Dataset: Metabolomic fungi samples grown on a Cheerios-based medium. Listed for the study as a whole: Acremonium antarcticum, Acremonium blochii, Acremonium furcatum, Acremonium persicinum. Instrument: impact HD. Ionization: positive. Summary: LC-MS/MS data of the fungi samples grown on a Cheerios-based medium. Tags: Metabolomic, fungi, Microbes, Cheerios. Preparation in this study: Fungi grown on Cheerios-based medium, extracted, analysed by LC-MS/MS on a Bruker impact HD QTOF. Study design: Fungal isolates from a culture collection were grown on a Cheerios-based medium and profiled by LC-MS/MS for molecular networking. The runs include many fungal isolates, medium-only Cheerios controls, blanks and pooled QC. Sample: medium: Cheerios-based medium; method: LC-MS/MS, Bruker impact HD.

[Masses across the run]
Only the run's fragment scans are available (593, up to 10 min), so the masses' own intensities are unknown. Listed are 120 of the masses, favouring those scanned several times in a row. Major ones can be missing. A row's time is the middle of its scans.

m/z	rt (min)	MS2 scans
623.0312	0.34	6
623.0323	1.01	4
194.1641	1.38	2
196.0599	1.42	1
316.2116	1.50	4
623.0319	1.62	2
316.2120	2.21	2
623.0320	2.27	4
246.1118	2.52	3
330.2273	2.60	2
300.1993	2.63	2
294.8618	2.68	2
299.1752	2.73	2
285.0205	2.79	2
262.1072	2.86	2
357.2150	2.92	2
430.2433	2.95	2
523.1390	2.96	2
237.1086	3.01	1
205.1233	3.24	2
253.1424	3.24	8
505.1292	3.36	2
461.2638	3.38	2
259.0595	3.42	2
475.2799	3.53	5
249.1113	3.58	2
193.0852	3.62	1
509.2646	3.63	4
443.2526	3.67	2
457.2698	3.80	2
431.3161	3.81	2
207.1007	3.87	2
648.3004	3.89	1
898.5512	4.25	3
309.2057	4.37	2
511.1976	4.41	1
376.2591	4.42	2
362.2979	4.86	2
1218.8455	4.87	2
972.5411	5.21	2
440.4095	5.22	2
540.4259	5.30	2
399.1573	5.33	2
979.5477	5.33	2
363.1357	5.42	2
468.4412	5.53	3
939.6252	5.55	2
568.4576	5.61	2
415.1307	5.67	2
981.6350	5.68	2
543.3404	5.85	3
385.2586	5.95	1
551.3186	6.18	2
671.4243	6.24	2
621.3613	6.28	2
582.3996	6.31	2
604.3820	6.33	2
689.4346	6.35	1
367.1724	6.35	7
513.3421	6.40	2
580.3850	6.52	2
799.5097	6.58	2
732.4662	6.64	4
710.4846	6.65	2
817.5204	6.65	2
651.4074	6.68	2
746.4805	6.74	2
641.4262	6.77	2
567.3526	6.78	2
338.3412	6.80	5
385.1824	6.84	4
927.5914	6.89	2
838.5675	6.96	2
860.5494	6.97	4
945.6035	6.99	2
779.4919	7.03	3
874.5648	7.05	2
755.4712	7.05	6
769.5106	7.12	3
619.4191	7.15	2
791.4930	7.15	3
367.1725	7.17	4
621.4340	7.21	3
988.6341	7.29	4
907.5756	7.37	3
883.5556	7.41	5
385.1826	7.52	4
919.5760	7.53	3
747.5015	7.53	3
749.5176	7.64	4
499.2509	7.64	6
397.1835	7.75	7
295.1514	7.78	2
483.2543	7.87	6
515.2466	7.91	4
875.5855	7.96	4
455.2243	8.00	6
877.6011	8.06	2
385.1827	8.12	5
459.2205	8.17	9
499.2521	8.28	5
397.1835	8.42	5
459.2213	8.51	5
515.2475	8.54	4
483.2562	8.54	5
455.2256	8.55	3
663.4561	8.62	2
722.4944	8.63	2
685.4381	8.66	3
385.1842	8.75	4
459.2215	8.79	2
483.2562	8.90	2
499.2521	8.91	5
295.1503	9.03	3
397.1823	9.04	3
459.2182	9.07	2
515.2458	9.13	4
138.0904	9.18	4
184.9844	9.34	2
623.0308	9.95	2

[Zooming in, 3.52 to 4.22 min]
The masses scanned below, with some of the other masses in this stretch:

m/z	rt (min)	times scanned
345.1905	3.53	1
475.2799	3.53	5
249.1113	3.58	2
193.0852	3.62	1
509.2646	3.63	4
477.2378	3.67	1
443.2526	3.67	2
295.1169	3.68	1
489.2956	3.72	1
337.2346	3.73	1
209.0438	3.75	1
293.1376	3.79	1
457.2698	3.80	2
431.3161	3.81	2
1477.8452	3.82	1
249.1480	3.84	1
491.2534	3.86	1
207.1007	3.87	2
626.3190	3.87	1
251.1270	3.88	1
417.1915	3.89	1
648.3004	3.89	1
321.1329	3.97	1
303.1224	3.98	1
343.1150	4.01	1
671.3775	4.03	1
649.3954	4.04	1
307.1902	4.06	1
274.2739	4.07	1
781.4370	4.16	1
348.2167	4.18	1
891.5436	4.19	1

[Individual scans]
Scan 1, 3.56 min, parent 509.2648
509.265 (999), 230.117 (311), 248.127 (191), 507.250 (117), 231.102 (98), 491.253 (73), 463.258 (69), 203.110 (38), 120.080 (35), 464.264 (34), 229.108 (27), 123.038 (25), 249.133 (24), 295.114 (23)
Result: Best ion formula, uncertain: C29H37N2O6+. Confidence 0.87.
Annotated peaks:
- 120.080 = C8H10N+
- 229.108 = C11H17O5+
- 230.117 = C14H16NO2+
- 231.102 = C14H15O3+
- 248.127 = C14H18NO3+
- 463.258 = C28H35N2O4+
- 491.253 = C29H35N2O5+
- 509.265 = precursor

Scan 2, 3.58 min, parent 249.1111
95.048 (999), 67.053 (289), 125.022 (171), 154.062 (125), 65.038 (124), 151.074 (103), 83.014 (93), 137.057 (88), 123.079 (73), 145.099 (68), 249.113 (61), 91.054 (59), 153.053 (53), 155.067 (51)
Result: Ion C14H17O4+, likely [M+H]+ of C14H16O4; structure open. Confidence 0.87.
Annotated peaks:
- 65.038 = C5H5+
- 67.053 = C5H7+
- 91.054 = C7H7+
- 95.048 = C6H7O+
- 123.079 = C8H11O+
- 125.022 = C6H5O3+
- 151.074 = C9H11O2+
- 249.113 = precursor

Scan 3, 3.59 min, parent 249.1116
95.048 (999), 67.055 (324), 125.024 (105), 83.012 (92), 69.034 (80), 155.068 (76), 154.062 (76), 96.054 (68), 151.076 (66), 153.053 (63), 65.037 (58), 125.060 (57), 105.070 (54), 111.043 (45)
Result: Ion C14H17O4+, likely [M+H]+ of C14H16O4; structure open. Confidence 0.88.
Annotated peaks:
- 67.055 = C5H7+
- 69.034 = C4H5O+
- 83.012 = C4H3O2+
- 95.048 = C6H7O+
- 105.070 = C8H9+
- 111.043 = C6H7O2+
- 125.024 = C6H5O3+
- 125.060 = C7H9O2+
- 151.076 = C9H11O2+
- 153.053 = C8H9O3+

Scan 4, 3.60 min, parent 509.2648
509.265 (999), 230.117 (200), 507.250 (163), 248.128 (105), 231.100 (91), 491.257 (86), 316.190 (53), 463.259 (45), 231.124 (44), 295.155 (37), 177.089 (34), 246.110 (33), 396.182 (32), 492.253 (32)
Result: Best ion formula, uncertain: C29H37N2O6+. Confidence 0.80.
Annotated peaks:
- 177.089 = C11H13O2+
- 230.117 = C14H16NO2+
- 231.100 = C14H15O3+
- 246.110 = C14H16NO3+
- 248.128 = C14H18NO3+
- 295.155 = C16H23O5+
- 316.190 = C19H26NO3+
- 396.182 = C23H26NO5+
- 463.259 = C28H35N2O4+
- 509.265 = precursor

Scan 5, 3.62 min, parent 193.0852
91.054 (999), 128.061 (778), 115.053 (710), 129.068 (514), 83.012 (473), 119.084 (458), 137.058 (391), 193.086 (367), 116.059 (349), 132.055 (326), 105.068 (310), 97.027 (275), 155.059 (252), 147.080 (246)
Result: Ion C11H13O3+, likely [M+H]+ of C11H12O3; structure open. Confidence 0.79. Class: Pyrans.
Possible structures for C11H12O3 [M+H]+ (probability):
- 0.40 Trichopyrone, CC=CC=Cc1cc(O)c(C)c(=O)o1
- 0.60 none of these
Annotated peaks:
- 83.012 = C4H3O2+
- 91.054 = C7H7+
- 115.053 = C9H7+
- 119.084 = C9H11+
- 147.080 = C10H11O+
- 193.086 = precursor

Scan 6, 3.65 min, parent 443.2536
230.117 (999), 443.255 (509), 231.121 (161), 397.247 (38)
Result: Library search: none. Ranked ion formulas (unconfirmed): C25H35N2O5+ 0.82. Top candidate: [M+H]+ of C25H34N2O5.

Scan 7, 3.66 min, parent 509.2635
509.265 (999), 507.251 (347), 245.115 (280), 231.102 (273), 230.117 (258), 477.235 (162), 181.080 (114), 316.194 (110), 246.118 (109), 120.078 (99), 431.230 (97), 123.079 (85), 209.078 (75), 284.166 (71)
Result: Best ion formula, uncertain: C29H37N2O6+. This scan alone may not settle the call. Confidence 0.79.
Annotated peaks:
- 123.079 = C8H11O+
- 230.117 = C14H16NO2+
- 231.102 = C14H15O3+
- 245.115 = C15H17O3+
- 284.166 = C18H22NO2+
- 431.230 = C27H31N2O3+
- 477.235 = C28H33N2O5+
- 509.265 = precursor

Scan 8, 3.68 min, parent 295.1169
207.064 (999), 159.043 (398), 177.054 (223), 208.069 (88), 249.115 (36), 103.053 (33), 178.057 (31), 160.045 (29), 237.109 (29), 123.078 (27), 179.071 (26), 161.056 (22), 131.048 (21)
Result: Ion C15H19O6+, likely [M+H]+ of C15H18O6; structure open. Confidence 0.97. Class: Isocoumarans.
Possible structures for C15H18O6 [M+H]+ (probability):
- 0.50 COc1c(C)c2c(c(O)c1CCC(C)C(=O)O)C(=O)OC2
- 0.50 none of these
Annotated peaks:
- 159.043 = C10H7O2+
- 177.054 = C10H9O3+
- 207.064 = C11H11O4+

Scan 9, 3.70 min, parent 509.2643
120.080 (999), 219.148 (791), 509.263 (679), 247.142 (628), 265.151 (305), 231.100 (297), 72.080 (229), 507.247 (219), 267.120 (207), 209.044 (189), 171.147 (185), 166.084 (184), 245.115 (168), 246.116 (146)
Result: Best ion formula, uncertain: C29H37N2O6+. This scan alone may not settle the call. Confidence 0.77.
Annotated peaks:
- 72.080 = C4H10N+
- 120.080 = C8H10N+
- 166.084 = C9H12NO2+
- 209.044 = C10H9O5+
- 219.148 = C13H19N2O+
- 231.100 = C14H15O3+
- 245.115 = C10H17N2O5+
- 247.142 = C14H19N2O2+
- 267.120 = C14H19O5+
- 509.263 = precursor

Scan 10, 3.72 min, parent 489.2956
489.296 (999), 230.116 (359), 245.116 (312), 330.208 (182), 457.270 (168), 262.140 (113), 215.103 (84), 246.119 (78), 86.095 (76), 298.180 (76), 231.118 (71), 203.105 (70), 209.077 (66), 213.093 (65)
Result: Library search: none. Formula: undetermined. Neutral losses: CH4O to 457.270. Low-mass fragments fit 86.095 C5H12N+. Commonly read as 86.095 (leucine or isoleucine immonium), though other structures fit.

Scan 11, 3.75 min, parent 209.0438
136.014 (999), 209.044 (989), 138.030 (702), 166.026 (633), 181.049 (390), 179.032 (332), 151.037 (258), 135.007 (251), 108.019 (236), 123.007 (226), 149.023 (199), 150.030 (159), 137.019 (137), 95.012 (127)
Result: Composition C10H9O5+; not identified further. Confidence 1.00.
Possible structures (probability):
- 0.10 5,6-dimethoxy-1-benzofuran-4,7-dione, COC1=C(OC)C(=O)c2occc2C1=O as [M+H]+
- 0.09 COC(=O)c1cc(O)cc(OC)c1C(=O)O as [M+H-H2O]+ (in silico)
- 0.06 4,6-dimethoxy-1-benzofuran-2,3-dione, COc1cc(OC)c2c(c1)OC(=O)C2=O as [M+H]+
- 0.75 none of these
Annotated peaks:
- 95.012 = C5H3O2+
- 149.023 = C8H5O3+
- 181.049 = C9H9O4+
- 209.044 = precursor

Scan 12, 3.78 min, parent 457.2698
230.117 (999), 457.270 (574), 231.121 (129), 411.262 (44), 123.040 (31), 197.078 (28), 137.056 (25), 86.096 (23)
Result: Best ion formula, uncertain: C26H37N2O5+. Confidence 0.51.
Annotated peaks:
- 230.117 = C14H16NO2+
- 411.262 = C25H35N2O3+
- 457.270 = precursor

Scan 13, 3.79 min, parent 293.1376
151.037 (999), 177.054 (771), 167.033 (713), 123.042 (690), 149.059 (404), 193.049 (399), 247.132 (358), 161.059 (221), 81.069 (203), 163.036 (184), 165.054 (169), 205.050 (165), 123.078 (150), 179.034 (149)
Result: Tentative: curvularin (C16H20O5, [M+H]+), CC1CCCCCC(=O)c2c(O)cc(O)cc2CC(=O)O1, or a close isomer. (Phenylpropanoids and polyketides / Macrolides and analogues).
Annotated peaks:
- 81.069 = C6H9+
- 149.059 = C9H9O2+
- 151.037 = C8H7O3+
- 161.059 = C10H9O2+
- 165.054 = C9H9O3+
- 167.033 = C8H7O4+
- 177.054 = C10H9O3+
- 179.034 = C9H7O4+
- 193.049 = C10H9O4+
- 205.050 = C11H9O4+
- 247.132 = C15H19O3+

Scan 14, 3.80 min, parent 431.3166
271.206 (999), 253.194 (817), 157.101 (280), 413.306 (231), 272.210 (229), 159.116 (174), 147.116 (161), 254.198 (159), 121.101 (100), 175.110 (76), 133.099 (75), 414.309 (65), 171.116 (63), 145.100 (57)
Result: Ion C27H43O4+, likely [M+H]+ of C27H42O4; structure open. Confidence 0.98. Class: Steroids and steroid derivatives.
Annotated peaks:
- 121.101 = C9H13+
- 145.100 = C11H13+
- 147.116 = C11H15+
- 157.101 = C12H13+
- 159.116 = C12H15+
- 171.116 = C13H15+
- 253.194 = C19H25+
- 271.206 = C19H27O+
- 413.306 = C27H41O3+

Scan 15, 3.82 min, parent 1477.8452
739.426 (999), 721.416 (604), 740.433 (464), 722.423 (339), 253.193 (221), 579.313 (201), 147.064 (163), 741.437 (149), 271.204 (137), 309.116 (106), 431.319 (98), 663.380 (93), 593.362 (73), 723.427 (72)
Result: Composition C78H125O26+; not identified further. Another ion of the same compound would help confirm this. Much of the strong signal is not assigned to this ion.

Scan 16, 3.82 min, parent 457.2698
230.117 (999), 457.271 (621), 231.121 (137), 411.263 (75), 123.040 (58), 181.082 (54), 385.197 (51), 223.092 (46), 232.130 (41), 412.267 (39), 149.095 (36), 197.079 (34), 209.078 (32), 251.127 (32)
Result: Best ion formula, uncertain: C26H37N2O5+. Confidence 0.51.
Annotated peaks:
- 181.082 = C5H13N2O5+
- 230.117 = C14H16NO2+
- 385.197 = C23H29O5+
- 411.263 = C25H35N2O3+
- 457.271 = precursor

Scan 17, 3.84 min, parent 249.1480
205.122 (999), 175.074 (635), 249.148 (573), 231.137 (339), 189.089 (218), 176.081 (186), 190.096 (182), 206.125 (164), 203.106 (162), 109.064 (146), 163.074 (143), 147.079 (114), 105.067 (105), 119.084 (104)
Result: Composition C15H21O3+; not identified further. Confidence 1.00.
Annotated peaks:
- 109.064 = C7H9O+
- 147.079 = C10H11O+
- 163.074 = C10H11O2+
- 175.074 = C11H11O2+
- 189.089 = C12H13O2+
- 203.106 = C13H15O2+
- 205.122 = C13H17O2+
- 231.137 = C15H19O2+
- 249.148 = precursor

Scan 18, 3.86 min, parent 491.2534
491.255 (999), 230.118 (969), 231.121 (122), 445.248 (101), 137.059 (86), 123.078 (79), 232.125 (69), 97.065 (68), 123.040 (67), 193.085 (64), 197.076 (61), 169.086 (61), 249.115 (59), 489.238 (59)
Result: Best ion formula, uncertain: C29H35N2O5+. Confidence 0.63.
Annotated peaks:
- 97.065 = C6H9O+
- 137.059 = C8H9O2+
- 169.086 = C9H13O3+
- 193.085 = C11H13O3+
- 230.118 = C14H16NO2+
- 445.248 = C28H33N2O3+
- 491.255 = precursor

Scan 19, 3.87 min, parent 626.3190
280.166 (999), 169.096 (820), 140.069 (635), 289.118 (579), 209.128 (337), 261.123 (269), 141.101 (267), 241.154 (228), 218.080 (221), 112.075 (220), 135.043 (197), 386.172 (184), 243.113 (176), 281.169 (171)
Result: Ion C32H44N5O8+, likely [M+H]+ of C32H43N5O8; structure open. Confidence 0.79. Class: Peptidomimetics.
Annotated peaks:
- 112.075 = C6H10NO+
- 135.043 = C8H7O2+
- 140.069 = C7H10NO2+
- 141.101 = C7H13N2O+
- 169.096 = C8H13N2O2+
- 209.128 = C11H17N2O2+
- 218.080 = C12H12NO3+
- 241.154 = C12H21N2O3+
- 243.113 = C14H15N2O2+
- 261.123 = C14H17N2O3+
- 280.166 = C14H22N3O3+
- 289.118 = C15H17N2O4+

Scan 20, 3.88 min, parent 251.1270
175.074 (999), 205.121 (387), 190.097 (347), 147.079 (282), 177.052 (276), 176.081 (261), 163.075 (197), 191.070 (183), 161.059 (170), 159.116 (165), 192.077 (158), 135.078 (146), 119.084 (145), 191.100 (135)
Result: Ion C14H19O4+, likely [M+H]+ of C14H18O4; structure open. Confidence 0.91.
Possible structures for C14H18O4 [M+H]+ (probability):
- 0.07 CC1=C(C)C(=O)C(C(C)(C)CC(=O)O)=C(C)C1=O
- 0.04 Cc1c(C)c2c(c(C)c1O)C(C(=O)O)C(C)(C)O2
- 0.89 none of these
Annotated peaks:
- 119.084 = C9H11+
- 147.079 = C10H11O+
- 159.116 = C12H15+
- 161.059 = C10H9O2+
- 163.075 = C10H11O2+
- 175.074 = C11H11O2+
- 191.070 = C11H11O3+
- 205.121 = C13H17O2+

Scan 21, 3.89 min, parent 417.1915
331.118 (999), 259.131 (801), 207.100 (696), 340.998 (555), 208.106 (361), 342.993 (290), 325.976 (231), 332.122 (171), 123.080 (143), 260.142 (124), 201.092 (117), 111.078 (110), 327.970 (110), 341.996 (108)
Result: Best ion formula, uncertain: C23H29O7+. Confidence 0.53.
Annotated peaks:
- 123.080 = C8H11O+
- 201.092 = C13H13O2+
- 207.100 = C12H15O3+
- 259.131 = C16H19O3+
- 331.118 = C18H19O6+

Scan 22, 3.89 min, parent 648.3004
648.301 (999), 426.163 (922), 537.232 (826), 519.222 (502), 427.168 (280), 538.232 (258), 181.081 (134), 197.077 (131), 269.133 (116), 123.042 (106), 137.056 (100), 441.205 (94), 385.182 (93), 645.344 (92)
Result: Appears at about the same time as scan 19, and together they fit one molecule, C32H43N5O8, as [M+H]+ there and [M+Na]+ here. So this ion is probably C32H43N5NaO8+.
Annotated peaks:
- 181.081 = C5H13N2O5+
- 648.301 = precursor

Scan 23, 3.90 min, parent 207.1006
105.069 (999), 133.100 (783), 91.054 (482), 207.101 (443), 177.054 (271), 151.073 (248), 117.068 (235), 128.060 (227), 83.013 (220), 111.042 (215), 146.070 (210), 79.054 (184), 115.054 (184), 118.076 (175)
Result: Composition C12H15O3+; not identified further. Confidence 1.00. Class: Pyrans.
Annotated peaks:
- 79.054 = C6H7+
- 83.013 = C4H3O2+
- 91.054 = C7H7+
- 105.069 = C8H9+
- 111.042 = C6H7O2+
- 115.054 = C9H7+
- 133.100 = C10H13+
- 177.054 = C10H9O3+
- 207.101 = precursor

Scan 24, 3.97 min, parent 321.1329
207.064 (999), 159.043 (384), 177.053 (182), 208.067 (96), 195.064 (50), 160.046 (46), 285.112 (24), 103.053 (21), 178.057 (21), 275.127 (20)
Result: [M+H]+, C17H20O6, COc1c(C)c2c(c(O)c1CC=C(C)CCC(=O)O)C(=O)OC2, mycophenolic acid [level 2]. (Isocoumarans).
Annotated peaks:
- 159.043 = C10H7O2+
- 177.053 = C10H9O3+
- 195.064 = C10H11O4+ (*c1c(O)c2c(c(C)c1OC)COC2=O)
- 207.064 = C11H11O4+ (*Cc1c(O)c2c(c(C)c1OC)COC2=O)
- 275.127 = C16H19O4+
- 285.112 = C17H17O4+

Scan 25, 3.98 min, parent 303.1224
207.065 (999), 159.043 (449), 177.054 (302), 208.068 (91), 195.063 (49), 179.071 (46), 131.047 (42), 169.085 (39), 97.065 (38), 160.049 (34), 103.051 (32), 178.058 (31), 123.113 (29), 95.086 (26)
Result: Appears at about the same time as scan 24, and the two masses fit one molecule, C17H20O6, as [M+H]+ there and [M+H-H2O]+ here. Likely mycophenolic acid, COc1c(C)c2c(c(O)c1CC=C(C)CCC(=O)O)C(=O)OC2 (C17H20O6, [M+H-H2O]+). Confidence 0.87. Class: Isocoumarans.
Possible structures for C17H20O6 [M+H-H2O]+ (probability):
- 0.87 mycophenolic acid, COc1c(C)c2c(c(O)c1CC=C(C)CCC(=O)O)C(=O)OC2
- 0.03 COc1c(C)c2c(c(O)c1CC=C(C)CCC(=O)O)CC(=O)O2
- 0.10 none of these
Annotated peaks:
- 159.043 = C10H7O2+
- 177.054 = C10H9O3+
- 179.071 = C10H11O3+
- 195.063 = C10H11O4+ (*c1c(O)c2c(c(C)c1OC)COC2=O)
- 207.065 = C11H11O4+ (*Cc1c(O)c2c(c(C)c1OC)COC2=O)

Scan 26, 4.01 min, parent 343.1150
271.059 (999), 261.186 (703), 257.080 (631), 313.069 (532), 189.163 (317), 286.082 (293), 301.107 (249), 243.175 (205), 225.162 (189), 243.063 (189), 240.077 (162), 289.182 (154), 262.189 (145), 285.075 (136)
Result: Appears at about the same time as scan 24, and together they fit one molecule, C17H20O6, as [M+H]+ there and [M+Na]+ here. So this ion is probably C17H20NaO6+.

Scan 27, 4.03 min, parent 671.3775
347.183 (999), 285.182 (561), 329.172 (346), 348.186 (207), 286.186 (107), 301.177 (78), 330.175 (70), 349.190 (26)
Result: Best ion formula, uncertain: C36H56NaO10+. Confidence 0.90.

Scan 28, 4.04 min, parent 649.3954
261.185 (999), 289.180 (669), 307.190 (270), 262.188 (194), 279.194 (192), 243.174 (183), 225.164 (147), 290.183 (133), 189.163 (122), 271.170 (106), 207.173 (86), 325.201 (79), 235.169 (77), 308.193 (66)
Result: Best ion formula, uncertain: C36H57O10+. Confidence 0.82.
Annotated peaks:
- 189.163 = C14H21+
- 207.173 = C14H23O+
- 225.164 = C17H21+
- 235.169 = C15H23O2+
- 243.174 = C17H23O+
- 261.185 = C17H25O2+
- 271.170 = C18H23O2+
- 279.194 = C17H27O3+
- 289.180 = C18H25O3+
- 307.190 = C18H27O4+
- 325.201 = C18H29O5+

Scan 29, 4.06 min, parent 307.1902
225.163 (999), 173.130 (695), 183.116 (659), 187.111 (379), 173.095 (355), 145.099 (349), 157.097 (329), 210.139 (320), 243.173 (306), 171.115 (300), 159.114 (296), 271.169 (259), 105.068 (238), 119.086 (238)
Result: Composition C18H27O4+; not identified further.

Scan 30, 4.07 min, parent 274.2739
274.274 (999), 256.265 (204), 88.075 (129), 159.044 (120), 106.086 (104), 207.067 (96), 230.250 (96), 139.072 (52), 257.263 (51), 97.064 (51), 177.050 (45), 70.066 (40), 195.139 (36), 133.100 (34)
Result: [M+H]+ of C16H35NO2; a weak lead is Lauryldiethanolamine, CCCCCCCCCCCCN(CCO)CCO or something close to it.

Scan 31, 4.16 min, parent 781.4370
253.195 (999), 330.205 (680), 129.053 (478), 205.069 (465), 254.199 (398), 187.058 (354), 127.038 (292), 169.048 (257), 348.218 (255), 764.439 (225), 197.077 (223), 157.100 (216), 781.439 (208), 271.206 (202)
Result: Ion C41H65O14+, likely [M+H]+ of C41H64O14; structure open. Confidence 0.90. Class: Steroids and steroid derivatives.
Annotated peaks:
- 127.038 = C6H7O3+
- 157.100 = C12H13+
- 169.048 = C8H9O4+
- 187.058 = C8H11O5+
- 205.069 = C8H13O6+
- 253.195 = C19H25+
- 271.206 = C19H27O+
- 781.439 = precursor

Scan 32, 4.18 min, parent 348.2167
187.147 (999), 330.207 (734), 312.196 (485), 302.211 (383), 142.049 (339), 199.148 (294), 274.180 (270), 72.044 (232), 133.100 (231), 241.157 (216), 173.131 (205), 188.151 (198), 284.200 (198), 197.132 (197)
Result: Composition C20H30NO4+; not identified further. Confidence 0.99.
Annotated peaks:
- 72.044 = C3H6NO+
- 133.100 = C10H13+
- 142.049 = C6H8NO3+
- 173.131 = C13H17+
- 187.147 = C14H19+
- 197.132 = C15H17+
- 199.148 = C15H19+
- 241.157 = C17H21O+
- 274.180 = C17H24NO2+
- 284.200 = C19H26NO+
- 302.211 = C19H28NO2+
- 312.196 = C20H26NO2+
- 330.207 = C20H28NO3+

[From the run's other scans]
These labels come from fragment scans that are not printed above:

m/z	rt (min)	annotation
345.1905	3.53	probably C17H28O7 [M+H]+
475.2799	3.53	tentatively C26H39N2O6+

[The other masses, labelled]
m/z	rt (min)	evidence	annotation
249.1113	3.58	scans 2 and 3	probably C14H16O4 [M+H]+
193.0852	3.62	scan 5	probably C11H12O3 [M+H]+
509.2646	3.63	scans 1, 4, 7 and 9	tentatively C29H37N2O6+
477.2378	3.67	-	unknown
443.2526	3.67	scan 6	unknown
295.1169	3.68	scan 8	probably C15H18O6 [M+H]+
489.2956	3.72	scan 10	unknown
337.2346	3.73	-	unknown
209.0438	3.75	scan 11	C10H9O5+
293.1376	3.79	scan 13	tentatively curvularin or an isomer, C16H20O5 [M+H]+
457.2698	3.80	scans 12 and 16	tentatively C26H37N2O5+
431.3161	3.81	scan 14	probably C27H42O4 [M+H]+
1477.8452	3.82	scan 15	probably C78H125O26+ (the spectrum may be mixed)
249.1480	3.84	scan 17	C15H21O3+
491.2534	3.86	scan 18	tentatively C29H35N2O5+
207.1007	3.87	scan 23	C12H15O3+
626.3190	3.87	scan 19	probably C32H43N5O8 [M+H]+
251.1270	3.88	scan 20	probably C14H18O4 [M+H]+
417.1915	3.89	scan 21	tentatively C23H29O7+
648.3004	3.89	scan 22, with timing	probably [M+Na]+ of the molecule that gives 626.3190 (C32H43N5O8)
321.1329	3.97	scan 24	putatively mycophenolic acid, C17H20O6 [M+H]+
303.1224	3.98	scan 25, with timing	probably [M+H-H2O]+ of the molecule that gives 321.1329 (putatively mycophenolic acid)
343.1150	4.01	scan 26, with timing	probably [M+Na]+ of the molecule that gives 321.1329 (putatively mycophenolic acid)
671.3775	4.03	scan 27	tentatively C36H56NaO10+
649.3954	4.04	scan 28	tentatively C36H57O10+
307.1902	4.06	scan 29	probably C18H27O4+
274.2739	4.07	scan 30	tentatively Lauryldiethanolamine or an isomer, C16H35NO2 [M+H]+, usually a lab contaminant
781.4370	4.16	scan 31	probably C41H64O14 [M+H]+
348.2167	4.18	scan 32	C20H30NO4+
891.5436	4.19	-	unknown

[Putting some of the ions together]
- At 3.87 min, 2 masses probably come from one molecule, C32H43N5O8: 626.3190 [M+H]+ and 648.3004 [M+Na]+.
- At 3.97 min, 3 masses probably come from one molecule, putatively mycophenolic acid (C17H20O6): 321.1329 [M+H]+, 343.1150 [M+Na]+ and 303.1224 [M+H-H2O]+.